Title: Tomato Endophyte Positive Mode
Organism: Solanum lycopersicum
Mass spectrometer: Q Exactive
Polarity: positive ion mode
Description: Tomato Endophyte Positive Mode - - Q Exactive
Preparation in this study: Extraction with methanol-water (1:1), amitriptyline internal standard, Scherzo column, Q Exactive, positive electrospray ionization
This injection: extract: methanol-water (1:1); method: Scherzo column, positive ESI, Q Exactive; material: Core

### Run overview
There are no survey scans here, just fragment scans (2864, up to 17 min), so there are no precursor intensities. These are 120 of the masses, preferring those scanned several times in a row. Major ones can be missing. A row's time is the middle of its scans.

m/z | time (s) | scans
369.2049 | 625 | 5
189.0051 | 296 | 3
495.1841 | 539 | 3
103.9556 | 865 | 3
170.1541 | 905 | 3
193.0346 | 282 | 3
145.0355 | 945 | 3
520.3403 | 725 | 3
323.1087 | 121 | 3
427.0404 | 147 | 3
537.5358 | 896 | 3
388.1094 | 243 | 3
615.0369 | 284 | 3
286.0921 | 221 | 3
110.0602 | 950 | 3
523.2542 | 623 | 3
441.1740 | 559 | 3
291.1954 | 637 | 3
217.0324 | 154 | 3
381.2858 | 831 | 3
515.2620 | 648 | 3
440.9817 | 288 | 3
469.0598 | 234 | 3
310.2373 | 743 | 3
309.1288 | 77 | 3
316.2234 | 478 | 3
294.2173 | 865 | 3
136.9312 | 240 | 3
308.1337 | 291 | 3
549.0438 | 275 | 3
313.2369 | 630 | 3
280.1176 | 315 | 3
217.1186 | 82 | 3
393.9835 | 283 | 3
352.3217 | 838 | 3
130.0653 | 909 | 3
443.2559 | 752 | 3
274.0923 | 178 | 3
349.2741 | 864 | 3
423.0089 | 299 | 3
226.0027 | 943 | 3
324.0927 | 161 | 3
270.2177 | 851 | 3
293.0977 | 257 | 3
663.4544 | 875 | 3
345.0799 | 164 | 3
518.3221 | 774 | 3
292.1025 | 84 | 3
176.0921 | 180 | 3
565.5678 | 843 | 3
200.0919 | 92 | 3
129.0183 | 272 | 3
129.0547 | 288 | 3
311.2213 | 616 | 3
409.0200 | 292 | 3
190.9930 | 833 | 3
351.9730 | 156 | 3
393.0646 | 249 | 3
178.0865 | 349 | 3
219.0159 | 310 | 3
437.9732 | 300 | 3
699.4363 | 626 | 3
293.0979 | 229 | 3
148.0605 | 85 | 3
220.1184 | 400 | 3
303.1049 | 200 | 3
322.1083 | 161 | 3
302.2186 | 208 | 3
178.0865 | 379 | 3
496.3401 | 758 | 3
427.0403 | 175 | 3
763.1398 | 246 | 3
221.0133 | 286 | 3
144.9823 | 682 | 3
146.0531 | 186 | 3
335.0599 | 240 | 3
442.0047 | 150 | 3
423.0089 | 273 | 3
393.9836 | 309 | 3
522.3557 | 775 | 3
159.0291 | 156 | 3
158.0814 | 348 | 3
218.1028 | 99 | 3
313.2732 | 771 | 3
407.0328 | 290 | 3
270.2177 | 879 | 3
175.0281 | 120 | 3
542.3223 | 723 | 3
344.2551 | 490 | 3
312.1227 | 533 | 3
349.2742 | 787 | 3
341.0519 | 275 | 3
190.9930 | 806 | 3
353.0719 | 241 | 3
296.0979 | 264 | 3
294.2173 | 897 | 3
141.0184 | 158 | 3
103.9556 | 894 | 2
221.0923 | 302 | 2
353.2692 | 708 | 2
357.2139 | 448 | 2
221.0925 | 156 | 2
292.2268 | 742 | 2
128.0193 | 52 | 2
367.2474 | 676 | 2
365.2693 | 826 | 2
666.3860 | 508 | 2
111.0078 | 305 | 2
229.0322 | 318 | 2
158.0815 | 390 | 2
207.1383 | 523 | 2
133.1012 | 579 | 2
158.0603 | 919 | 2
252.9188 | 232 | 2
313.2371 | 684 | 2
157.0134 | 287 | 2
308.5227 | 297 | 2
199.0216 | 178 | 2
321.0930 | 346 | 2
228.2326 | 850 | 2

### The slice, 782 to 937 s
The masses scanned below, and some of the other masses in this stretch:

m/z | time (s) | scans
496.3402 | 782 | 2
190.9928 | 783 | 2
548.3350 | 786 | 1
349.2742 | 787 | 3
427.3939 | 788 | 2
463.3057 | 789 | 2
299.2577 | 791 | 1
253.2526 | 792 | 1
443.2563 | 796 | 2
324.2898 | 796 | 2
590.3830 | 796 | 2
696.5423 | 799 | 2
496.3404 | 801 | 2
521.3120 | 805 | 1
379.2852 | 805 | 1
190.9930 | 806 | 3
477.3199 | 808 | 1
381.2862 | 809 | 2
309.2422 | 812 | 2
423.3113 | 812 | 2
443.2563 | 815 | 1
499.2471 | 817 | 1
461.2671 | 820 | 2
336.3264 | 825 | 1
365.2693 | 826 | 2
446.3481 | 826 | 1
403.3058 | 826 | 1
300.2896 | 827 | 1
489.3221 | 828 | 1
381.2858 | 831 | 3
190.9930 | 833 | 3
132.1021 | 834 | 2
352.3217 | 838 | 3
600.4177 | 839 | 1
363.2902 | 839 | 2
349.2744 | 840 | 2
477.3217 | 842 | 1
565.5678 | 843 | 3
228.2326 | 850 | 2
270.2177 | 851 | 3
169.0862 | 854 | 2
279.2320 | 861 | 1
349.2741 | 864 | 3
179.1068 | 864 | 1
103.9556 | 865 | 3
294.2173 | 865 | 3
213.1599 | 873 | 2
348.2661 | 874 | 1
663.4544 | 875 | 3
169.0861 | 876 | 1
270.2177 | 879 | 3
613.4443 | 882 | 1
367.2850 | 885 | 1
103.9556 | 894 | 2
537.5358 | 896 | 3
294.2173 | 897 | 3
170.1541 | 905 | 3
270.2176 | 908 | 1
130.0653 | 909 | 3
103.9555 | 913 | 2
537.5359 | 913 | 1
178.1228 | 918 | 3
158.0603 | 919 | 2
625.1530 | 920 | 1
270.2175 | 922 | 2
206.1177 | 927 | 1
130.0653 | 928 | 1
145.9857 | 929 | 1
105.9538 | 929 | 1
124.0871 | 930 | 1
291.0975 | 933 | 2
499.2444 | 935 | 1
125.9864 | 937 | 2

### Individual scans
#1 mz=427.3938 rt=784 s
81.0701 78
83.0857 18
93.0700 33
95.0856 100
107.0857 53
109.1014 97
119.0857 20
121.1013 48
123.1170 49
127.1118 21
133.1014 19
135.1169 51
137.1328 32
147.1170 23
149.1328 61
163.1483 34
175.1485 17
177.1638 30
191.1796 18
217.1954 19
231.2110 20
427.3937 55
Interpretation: C30H51O+; most likely C30H50O as [M+H]+. No structure assigned. Confidence 0.93.
Annotated peaks: 81.0701 C6H9+; 83.0857 C6H11+; 93.0700 C7H9+; 95.0856 C7H11+; 107.0857 C8H11+; 109.1014 C8H13+; 119.0857 C9H11+; 121.1013 C9H13+; 123.1170 C9H15+; 127.1118 C8H15O+; 133.1014 C10H13+; 135.1169 C10H15+; 137.1328 C10H17+; 147.1170 C11H15+; 149.1328 C11H17+; 163.1483 C12H19+; 175.1485 C13H19+; 177.1638 C13H21+; 191.1796 C14H23+; 217.1954 C16H25+; 231.2110 C17H27+ loss of C13H24O; 427.3937 precursor
Chance of each structure for C30H50O [M+H]+: Friedelin, CC1C(=O)CCC2C1(C)CCC1C2(C)CCC2(C)C3CC(C)(C)CCC3(C)CCC12C 34%; Germanicol, CC1(C)C=C2C3CCC4C5(C)CCC(O)C(C)(C)C5CCC4(C)C3(C)CCC2(C)CC1 8%; CC1C(=O)CCC2C1(C)CCC1(C)C3(C)CCC4(C)CCC(C)(C)CC4C3CCC21C 5%; CC1CC(C)(C)CC2C1CCC1(C)C3CCC4(C)C(C)C(=O)CCC4C3(C)CCC21C 3%; something else 50%

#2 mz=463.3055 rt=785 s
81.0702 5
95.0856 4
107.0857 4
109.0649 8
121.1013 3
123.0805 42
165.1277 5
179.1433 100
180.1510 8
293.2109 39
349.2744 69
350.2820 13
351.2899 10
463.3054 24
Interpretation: The ion is C27H43O6+. Confidence 0.96.
Annotated peaks: 81.0702 C6H9+; 95.0856 C7H11+; 109.0649 C7H9O+; 123.0805 C8H11O+; 165.1277 C11H17O+; 179.1433 C12H19O+; 293.2109 C18H29O3+ loss of C9H14O3; 349.2744 C22H37O3+ loss of C5H6O3; 350.2820 C22H38O3+•; 351.2899 C22H39O3+ loss of C5H4O3; 463.3054 precursor

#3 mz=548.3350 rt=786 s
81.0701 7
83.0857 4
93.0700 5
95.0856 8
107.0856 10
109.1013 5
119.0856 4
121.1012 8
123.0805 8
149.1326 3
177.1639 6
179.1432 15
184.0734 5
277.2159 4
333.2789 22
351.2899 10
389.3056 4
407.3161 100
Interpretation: The ion is C27H51NO8P+. Confidence 1.00.
Annotated peaks: 81.0701 C6H9+; 93.0700 C7H9+; 95.0856 C7H11+; 107.0856 C8H11+; 109.1013 C8H13+; 121.1012 C9H13+; 123.0805 C8H11O+; 177.1639 C13H21+; 179.1432 C12H19O+; 184.0734 C5H15NO4P+; 277.2159 C18H29O2+; 333.2789 C22H37O2+; 351.2899 C22H39O3+ loss of C5H12NO5P; 389.3056 C25H41O3+; 407.3161 C25H43O4+ loss of C2H8NO4P

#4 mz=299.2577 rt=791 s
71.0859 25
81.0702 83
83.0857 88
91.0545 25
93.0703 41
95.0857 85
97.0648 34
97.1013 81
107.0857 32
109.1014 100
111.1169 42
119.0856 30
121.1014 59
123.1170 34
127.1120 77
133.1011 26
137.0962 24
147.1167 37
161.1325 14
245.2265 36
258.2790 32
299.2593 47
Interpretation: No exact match. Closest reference: FA 18:2;O ([M+H]+ 297.2424), shifted by +2.0157 (+H2). 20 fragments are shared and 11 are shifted. Ion C18H35O3+, neutral C18H34O3. The formula is firmer than the structure.
Annotated peaks: 71.0859 C5H11+; 81.0702 C6H9+; 83.0857 C6H11+; 91.0545 C7H7+; 93.0703 C7H9+; 95.0857 C7H11+; 97.0648 C6H9O+; 97.1013 C7H13+; 107.0857 C8H11+; 109.1014 C8H13+ loss of C10H22O3; 111.1169 C8H15+ loss of C10H20O3; 119.0856 C9H11+; 121.1014 C9H13+; 123.1170 C9H15+ loss of C9H20O3; 127.1120 C8H15O+ loss of C10H20O2; 133.1011 C10H13+; 137.0962 C9H13O+; 147.1167 C11H15+; 161.1325 C12H17+; 245.2265 C18H29+ loss of 3 H2O; 299.2593 precursor

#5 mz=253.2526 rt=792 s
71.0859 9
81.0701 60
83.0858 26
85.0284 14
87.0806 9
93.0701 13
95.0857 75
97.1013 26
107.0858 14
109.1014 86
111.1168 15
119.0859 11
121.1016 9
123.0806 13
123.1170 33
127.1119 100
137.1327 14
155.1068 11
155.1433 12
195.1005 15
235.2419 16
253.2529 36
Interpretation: The ion is C17H33O+. Confidence 0.98.
Annotated peaks: 71.0859 C5H11+ loss of C12H22O; 81.0701 C6H9+ loss of C11H24O; 83.0858 C6H11+ loss of C11H22O; 87.0806 C5H11O+ loss of C12H22; 93.0701 C7H9+; 95.0857 C7H11+ loss of C10H22O; 97.1013 C7H13+ loss of C10H20O; 107.0858 C8H11+; 109.1014 C8H13+ loss of C9H20O; 111.1168 C8H15+ loss of C9H18O; 121.1016 C9H13+; 123.1170 C9H15+ loss of C8H18O; 127.1119 C8H15O+ loss of C9H18; 137.1327 C10H17+ loss of C7H16O; 155.1433 C10H19O+ loss of C7H14; 235.2419 C17H31+ loss of H2O; 253.2529 precursor

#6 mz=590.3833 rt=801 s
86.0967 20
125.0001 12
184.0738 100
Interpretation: Lipid PC 22:2 (C30H56NO8P, [M+H]+); chains and positions are not fixed. Confidence 0.96.
Annotated peaks: 86.0967 C5H12N+; 125.0001 C2H6O4P+; 184.0738 C5H15NO4P+

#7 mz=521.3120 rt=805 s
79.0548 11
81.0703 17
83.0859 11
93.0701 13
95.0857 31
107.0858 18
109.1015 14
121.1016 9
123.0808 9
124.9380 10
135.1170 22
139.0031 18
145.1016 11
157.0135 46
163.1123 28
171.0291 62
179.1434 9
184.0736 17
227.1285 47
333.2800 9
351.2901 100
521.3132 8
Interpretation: Candidate ion formulas, none certain: C29H45O8+, score 0.75. Under C29H45O8+: peaks explained: 351.2901 C22H39O3+, 333.2800 C22H37O2+, 227.1285 C12H19O4+, 179.1434 C12H19O+, 171.0291 C7H7O5+, 163.1123 C11H15O+, 157.0135 C6H5O5+, 145.1016 C11H13+, 135.1170 C10H15+, 123.0808 C8H11O+, 121.1016 C9H13+, 109.1015 C8H13+, 107.0858 C8H11+, 95.0857 C7H11+, 93.0701 C7H9+, 83.0859 C6H11+, 81.0703 C6H9+, 79.0548 C6H7+.

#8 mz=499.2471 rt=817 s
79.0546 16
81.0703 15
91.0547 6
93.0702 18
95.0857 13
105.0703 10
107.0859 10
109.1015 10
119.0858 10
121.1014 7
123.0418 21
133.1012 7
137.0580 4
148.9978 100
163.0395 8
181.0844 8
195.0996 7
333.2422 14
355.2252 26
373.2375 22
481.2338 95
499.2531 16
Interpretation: Fragments with one fitting formula: 133.1012 C10H13+, 121.1014 C9H13+, 119.0858 C9H11+, 109.1015 C8H13+, 107.0859 C8H11+, 105.0703 C8H9+, 95.0857 C7H11+, 93.0702 C7H9+, 91.0547 C7H7+, 81.0703 C6H9+, 79.0546 C6H7+.

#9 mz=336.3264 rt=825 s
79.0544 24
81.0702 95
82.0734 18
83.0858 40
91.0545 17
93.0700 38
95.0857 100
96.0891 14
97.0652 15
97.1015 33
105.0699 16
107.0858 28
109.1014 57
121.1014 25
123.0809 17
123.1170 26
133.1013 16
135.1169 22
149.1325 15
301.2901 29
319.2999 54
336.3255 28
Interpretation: The ion is C22H42NO+. Confidence 0.99.
Annotated peaks: 79.0544 C6H7+; 81.0702 C6H9+; 83.0858 C6H11+; 91.0545 C7H7+; 93.0700 C7H9+; 95.0857 C7H11+; 97.0652 C6H9O+; 97.1015 C7H13+; 105.0699 C8H9+; 107.0858 C8H11+; 109.1014 C8H13+; 121.1014 C9H13+; 123.0809 C8H11O+; 123.1170 C9H15+; 133.1013 C10H13+; 135.1169 C10H15+; 149.1325 C11H17+ loss of C11H25NO; 301.2901 C22H37+ loss of H2O + NH3; 319.2999 C22H39O+ loss of NH3; 336.3255 precursor

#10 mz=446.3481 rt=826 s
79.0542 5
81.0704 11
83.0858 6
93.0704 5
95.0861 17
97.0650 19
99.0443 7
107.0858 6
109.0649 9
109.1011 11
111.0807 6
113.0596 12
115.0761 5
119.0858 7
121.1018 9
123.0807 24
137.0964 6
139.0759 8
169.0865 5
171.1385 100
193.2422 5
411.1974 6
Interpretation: Tentative composition C24H48NO6+. Confidence 0.64.
Annotated peaks: 79.0542 C6H7+; 81.0704 C6H9+; 83.0858 C6H11+; 93.0704 C7H9+; 95.0861 C7H11+; 97.0650 C6H9O+; 99.0443 C5H7O2+; 107.0858 C8H11+; 109.0649 C7H9O+; 109.1011 C8H13+; 111.0807 C7H11O+; 113.0596 C6H9O2+; 115.0761 C6H11O2+; 119.0858 C9H11+; 121.1018 C9H13+; 123.0807 C8H11O+; 137.0964 C9H13O+; 139.0759 C8H11O2+; 169.0865 C9H13O3+; 171.1385 C10H19O2+

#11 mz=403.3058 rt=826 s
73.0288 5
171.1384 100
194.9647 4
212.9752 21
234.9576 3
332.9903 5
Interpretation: C22H43O6+; most likely C22H42O6 as [M+H]+. No structure assigned. Confidence 0.79.
Annotated peaks: 73.0288 C3H5O2+; 171.1384 C10H19O2+

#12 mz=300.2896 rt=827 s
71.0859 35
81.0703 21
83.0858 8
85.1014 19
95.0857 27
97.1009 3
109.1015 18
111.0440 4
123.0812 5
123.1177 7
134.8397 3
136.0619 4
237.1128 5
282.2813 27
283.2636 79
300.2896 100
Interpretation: The ion is C18H38NO2+. Confidence 1.00. Likely class: Organonitrogen compounds.
Annotated peaks: 71.0859 C5H11+; 81.0703 C6H9+; 83.0858 C6H11+; 85.1014 C6H13+; 95.0857 C7H11+; 97.1009 C7H13+; 109.1015 C8H13+; 123.0812 C8H11O+; 123.1177 C9H15+; 283.2636 C18H35O2+ loss of NH3; 300.2896 precursor

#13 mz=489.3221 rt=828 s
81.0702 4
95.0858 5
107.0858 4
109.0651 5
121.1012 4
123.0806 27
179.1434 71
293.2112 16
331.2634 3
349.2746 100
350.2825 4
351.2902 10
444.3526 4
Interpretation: Candidate ion formulas, none certain: C29H45O6+, score 0.80. Under C29H45O6+: assigned product ions: 351.2902 C22H39O3+, 349.2746 C22H37O3+, 293.2112 C18H29O3+, 179.1434 C12H19O+, 123.0806 C8H11O+, 109.0651 C7H9O+, 107.0858 C8H11+, 95.0858 C7H11+, 81.0702 C6H9+.

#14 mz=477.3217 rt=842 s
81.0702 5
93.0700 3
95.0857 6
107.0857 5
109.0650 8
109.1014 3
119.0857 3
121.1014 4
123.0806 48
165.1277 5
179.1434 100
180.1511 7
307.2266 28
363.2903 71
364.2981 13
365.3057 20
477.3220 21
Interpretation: Tentative composition C28H45O6+. This ion alone may not settle the call. Confidence 0.68.
Annotated peaks: 81.0702 C6H9+; 95.0857 C7H11+; 107.0857 C8H11+; 109.0650 C7H9O+; 123.0806 C8H11O+; 165.1277 C11H17O+; 179.1434 C12H19O+; 307.2266 C19H31O3+ loss of C9H14O3; 363.2903 C23H39O3+ loss of C5H6O3; 364.2981 C23H40O3+•; 365.3057 C23H41O3+ loss of C5H4O3; 477.3220 precursor

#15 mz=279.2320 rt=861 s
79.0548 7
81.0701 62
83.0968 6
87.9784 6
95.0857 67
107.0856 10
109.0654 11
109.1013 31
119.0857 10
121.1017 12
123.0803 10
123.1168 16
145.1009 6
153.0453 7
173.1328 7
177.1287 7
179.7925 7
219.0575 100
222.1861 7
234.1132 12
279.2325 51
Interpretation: The ion is C18H31O2+. Confidence 1.00.
Annotated peaks: 79.0548 C6H7+; 81.0701 C6H9+ loss of C12H22O2; 95.0857 C7H11+ loss of C11H20O2; 107.0856 C8H11+ loss of C10H20O2; 109.0654 C7H9O+ loss of C11H22O; 109.1013 C8H13+ loss of C10H18O2; 119.0857 C9H11+ loss of C9H20O2; 121.1017 C9H13+ loss of C9H18O2; 123.0803 C8H11O+ loss of C10H20O; 123.1168 C9H15+ loss of C9H16O2; 145.1009 C11H13+; 279.2325 precursor

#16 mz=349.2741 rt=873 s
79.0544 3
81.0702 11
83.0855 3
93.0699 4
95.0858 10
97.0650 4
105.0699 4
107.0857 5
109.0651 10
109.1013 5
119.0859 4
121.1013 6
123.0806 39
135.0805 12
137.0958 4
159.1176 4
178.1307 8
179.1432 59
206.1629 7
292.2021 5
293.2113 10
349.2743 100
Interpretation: [M+H]+ of C22H36O3; a weak lead is 12,15-Epoxy-13,14-dimethyleicosa-10,12,14-trienoic acid, CCCCCc1oc(C=CCCCCCCCCC(=O)O)c(C)c1C or something close to it. Confidence 0.52.
Annotated peaks: 79.0544 C6H7+; 81.0702 C6H9+; 83.0855 C6H11+; 93.0699 C7H9+; 95.0858 C7H11+; 97.0650 C6H9O+; 105.0699 C8H9+; 107.0857 C8H11+; 109.0651 C7H9O+; 109.1013 C8H13+; 119.0859 C9H11+; 121.1013 C9H13+; 123.0806 C8H11O+; 135.0805 C9H11O+; 137.0958 C9H13O+; 159.1176 C12H15+ loss of C10H22O3; 179.1432 C12H19O+ loss of C10H18O2; 293.2113 C18H29O3+ loss of C4H8; 349.2743 precursor

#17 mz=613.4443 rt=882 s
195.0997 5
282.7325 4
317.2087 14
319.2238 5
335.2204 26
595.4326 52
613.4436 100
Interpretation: C36H62NaO6+; most likely C36H62O6 as [M+Na]+. No structure assigned. Confidence 0.94.
Annotated peaks: 195.0997 C9H16NaO3+; 317.2087 C18H30NaO3+; 319.2238 C18H32NaO3+; 335.2204 C18H32NaO4+; 595.4326 C36H60NaO5+ loss of H2O; 613.4436 precursor

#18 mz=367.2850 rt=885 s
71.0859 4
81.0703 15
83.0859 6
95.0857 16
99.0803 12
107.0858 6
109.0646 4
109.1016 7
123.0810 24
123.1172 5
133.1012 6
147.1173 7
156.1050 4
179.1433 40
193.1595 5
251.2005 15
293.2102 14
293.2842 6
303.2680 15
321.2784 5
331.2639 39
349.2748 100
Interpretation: C22H39O4+; most likely C22H38O4 as [M+H]+. No structure assigned. Confidence 0.91.
Annotated peaks: 81.0703 C6H9+; 83.0859 C6H11+; 95.0857 C7H11+; 99.0803 C6H11O+; 107.0858 C8H11+; 109.1016 C8H13+; 123.0810 C8H11O+; 123.1172 C9H15+; 133.1012 C10H13+; 147.1173 C11H15+; 179.1433 C12H19O+ loss of C10H20O3; 193.1595 C13H21O+ loss of C9H18O3; 251.2005 C16H27O2+ loss of C6H12O2; 293.2102 C18H29O3+ loss of C4H10O; 293.2842 C20H37O+ loss of C2H2O3; 303.2680 C21H35O+ loss of CH2O2 + H2O; 321.2784 C21H37O2+ loss of CH2O2; 331.2639 C22H35O2+ loss of 2 H2O; 349.2748 C22H37O3+ loss of H2O

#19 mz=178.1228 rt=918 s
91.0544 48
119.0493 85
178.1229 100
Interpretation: The ion is C11H16NO+. Confidence 1.00.
Annotated peaks: 91.0544 C7H7+ loss of C4H9NO; 119.0493 C8H7O+ loss of C3H9N; 178.1229 precursor
Chance of each structure for C11H16NO [M]+: trimethyl(phenacyl)azanium, C[N+](C)(C)CC(=O)c1ccccc1 28%; (2-formylphenyl)methyl-trimethylazanium, C[N+](C)(C)Cc1ccccc1C=O 18%; [(E)-2-(4-hydroxyphenyl)ethenyl]-trimethylazanium, C[N+](C)(C)C=Cc1ccc(O)cc1 13%; trimethyl-(4-methylbenzoyl)azanium, Cc1ccc(C(=O)[N+](C)(C)C)cc1 5%; something else 36%

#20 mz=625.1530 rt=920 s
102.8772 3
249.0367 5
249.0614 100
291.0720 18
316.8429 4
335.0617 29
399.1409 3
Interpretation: Candidate ion formulas, none certain: C29H30NaO14+, score 0.57. The first would be C29H30O14 as [M+Na]+. Under C29H30NaO14+: fragment formulas: 335.0617 C12H15O11+, 291.0720 C11H15O9+, 249.0614 C9H13O8+, 249.0367 C10H10NaO6+.

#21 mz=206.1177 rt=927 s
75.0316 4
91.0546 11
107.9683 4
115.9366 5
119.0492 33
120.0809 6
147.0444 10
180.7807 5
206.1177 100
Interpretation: C12H16NO2+; most likely C12H15NO2 as [M+H]+. No structure assigned. Confidence 0.90.
Annotated peaks: 91.0546 C7H7+ loss of C5H9NO2; 119.0492 C8H7O+ loss of C4H9NO; 120.0809 C8H10N+ loss of C4H6O2; 147.0444 C9H7O2+ loss of C3H9N; 206.1177 precursor
Chance of each structure for C12H15NO2 [M+H]+: 3-(4-hydroxyphenyl)-N-propylprop-2-enamide, CCCNC(=O)C=Cc1ccc(O)cc1 7%; 3-(4-hydroxyphenyl)-N-propan-2-ylprop-2-enamide, CC(C)NC(=O)C=Cc1ccc(O)cc1 4%; something else 89%

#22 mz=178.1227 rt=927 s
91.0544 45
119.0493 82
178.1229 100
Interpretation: The ion is C11H16NO+. Confidence 1.00.
Annotated peaks: 91.0544 C7H7+ loss of C4H9NO; 119.0493 C8H7O+ loss of C3H9N; 178.1229 precursor
Chance of each structure for C11H16NO [M]+: trimethyl(phenacyl)azanium, C[N+](C)(C)CC(=O)c1ccccc1 28%; (2-formylphenyl)methyl-trimethylazanium, C[N+](C)(C)Cc1ccccc1C=O 18%; [(E)-2-(4-hydroxyphenyl)ethenyl]-trimethylazanium, C[N+](C)(C)C=Cc1ccc(O)cc1 13%; trimethyl-(4-methylbenzoyl)azanium, Cc1ccc(C(=O)[N+](C)(C)C)cc1 5%; something else 36%

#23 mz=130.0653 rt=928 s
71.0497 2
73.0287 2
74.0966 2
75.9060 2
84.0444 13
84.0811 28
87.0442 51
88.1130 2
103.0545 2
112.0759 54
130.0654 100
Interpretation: Tentative composition C9H8N+. May be an in-source fragment. Much of the strong signal is not assigned to this ion.

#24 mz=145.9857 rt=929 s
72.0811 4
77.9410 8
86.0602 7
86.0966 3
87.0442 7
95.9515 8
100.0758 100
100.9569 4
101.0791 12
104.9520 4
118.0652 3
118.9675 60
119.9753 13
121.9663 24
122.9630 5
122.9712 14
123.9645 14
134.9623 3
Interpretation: No annotation.

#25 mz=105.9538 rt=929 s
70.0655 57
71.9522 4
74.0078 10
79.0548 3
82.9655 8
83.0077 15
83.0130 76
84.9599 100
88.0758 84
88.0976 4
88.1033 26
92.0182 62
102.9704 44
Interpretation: Unknown.

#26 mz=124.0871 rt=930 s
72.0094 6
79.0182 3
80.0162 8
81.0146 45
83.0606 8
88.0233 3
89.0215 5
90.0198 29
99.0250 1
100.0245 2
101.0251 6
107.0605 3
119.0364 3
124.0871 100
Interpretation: C6H10N3+; most likely C6H9N3 as [M+H]+. No structure assigned.

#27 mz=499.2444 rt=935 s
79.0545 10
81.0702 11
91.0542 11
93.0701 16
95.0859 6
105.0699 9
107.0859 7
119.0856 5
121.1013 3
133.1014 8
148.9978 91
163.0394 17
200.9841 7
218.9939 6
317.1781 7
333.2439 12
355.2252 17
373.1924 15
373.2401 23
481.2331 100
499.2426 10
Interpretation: Precursor loses H2O to 481.2331. Fragments with one fitting formula: 133.1014 C10H13+, 119.0856 C9H11+, 107.0859 C8H11+, 105.0699 C8H9+, 95.0859 C7H11+, 93.0701 C7H9+, 91.0542 C7H7+, 81.0702 C6H9+, 79.0545 C6H7+.

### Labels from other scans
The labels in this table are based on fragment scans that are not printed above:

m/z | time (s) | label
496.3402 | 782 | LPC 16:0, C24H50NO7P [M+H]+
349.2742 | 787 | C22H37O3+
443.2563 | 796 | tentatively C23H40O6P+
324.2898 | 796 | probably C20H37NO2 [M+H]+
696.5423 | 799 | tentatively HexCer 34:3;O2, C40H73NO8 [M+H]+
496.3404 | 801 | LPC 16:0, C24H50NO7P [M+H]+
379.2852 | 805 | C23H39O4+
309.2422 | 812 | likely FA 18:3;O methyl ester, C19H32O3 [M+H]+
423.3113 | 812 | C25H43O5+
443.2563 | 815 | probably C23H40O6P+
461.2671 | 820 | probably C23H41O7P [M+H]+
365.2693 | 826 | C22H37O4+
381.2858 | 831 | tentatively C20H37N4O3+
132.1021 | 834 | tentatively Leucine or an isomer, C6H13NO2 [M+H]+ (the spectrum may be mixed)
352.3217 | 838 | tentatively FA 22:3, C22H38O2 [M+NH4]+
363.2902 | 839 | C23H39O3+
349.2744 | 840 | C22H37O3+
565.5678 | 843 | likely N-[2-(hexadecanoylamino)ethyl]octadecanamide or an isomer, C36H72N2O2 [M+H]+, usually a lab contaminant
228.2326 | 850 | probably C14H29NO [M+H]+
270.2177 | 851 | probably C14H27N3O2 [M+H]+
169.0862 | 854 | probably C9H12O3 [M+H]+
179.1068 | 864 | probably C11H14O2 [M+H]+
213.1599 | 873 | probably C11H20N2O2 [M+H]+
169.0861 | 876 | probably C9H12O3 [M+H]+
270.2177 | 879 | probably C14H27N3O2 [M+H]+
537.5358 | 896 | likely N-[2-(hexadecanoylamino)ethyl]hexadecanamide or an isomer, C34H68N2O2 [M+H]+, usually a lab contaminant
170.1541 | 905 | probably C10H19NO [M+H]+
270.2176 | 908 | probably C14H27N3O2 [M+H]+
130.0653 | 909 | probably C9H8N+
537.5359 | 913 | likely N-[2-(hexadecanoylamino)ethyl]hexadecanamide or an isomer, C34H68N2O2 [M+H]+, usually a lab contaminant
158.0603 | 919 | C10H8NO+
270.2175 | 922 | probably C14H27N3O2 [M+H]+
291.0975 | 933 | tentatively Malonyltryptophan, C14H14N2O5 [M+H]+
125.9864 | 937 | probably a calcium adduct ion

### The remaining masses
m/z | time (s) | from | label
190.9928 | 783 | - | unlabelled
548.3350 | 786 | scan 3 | C27H51NO8P+
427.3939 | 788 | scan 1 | probably C30H50O [M+H]+
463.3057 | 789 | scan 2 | C27H43O6+
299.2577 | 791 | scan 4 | probably C18H34O3 [M+H]+
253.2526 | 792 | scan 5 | C17H33O+
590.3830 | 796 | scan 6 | PC 22:2, C30H56NO8P [M+H]+
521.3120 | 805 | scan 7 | unlabelled
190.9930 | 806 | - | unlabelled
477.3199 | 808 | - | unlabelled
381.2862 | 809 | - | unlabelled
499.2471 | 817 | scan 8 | unlabelled
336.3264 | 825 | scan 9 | C22H42NO+
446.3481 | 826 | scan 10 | tentatively C24H48NO6+
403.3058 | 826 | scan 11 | probably C22H42O6 [M+H]+
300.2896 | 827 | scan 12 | C18H38NO2+
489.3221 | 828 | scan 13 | unlabelled
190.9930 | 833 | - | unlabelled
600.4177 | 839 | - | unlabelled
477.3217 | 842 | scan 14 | tentatively C28H45O6+
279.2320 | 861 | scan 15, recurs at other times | C18H31O2+ (perhaps background, or a peak's tail)
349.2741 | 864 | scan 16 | tentatively 12,15-Epoxy-13,14-dimethyleicosa-10,12,14-trienoic acid or an isomer, C22H36O3 [M+H]+
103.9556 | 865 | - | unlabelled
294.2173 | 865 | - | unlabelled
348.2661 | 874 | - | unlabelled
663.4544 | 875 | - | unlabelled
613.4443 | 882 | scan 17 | probably C36H62O6 [M+Na]+
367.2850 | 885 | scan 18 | probably C22H38O4 [M+H]+
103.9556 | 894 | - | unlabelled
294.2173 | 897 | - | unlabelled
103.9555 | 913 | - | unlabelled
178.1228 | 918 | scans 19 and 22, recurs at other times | C11H16NO+ (perhaps background, or a peak's tail)
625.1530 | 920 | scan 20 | unlabelled
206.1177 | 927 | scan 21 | probably C12H15NO2 [M+H]+
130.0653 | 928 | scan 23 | tentatively C9H8N+ (the spectrum may be mixed)
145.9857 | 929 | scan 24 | unlabelled
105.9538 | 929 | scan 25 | unlabelled
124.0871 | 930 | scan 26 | probably C6H9N3 [M+H]+
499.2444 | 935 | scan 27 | unlabelled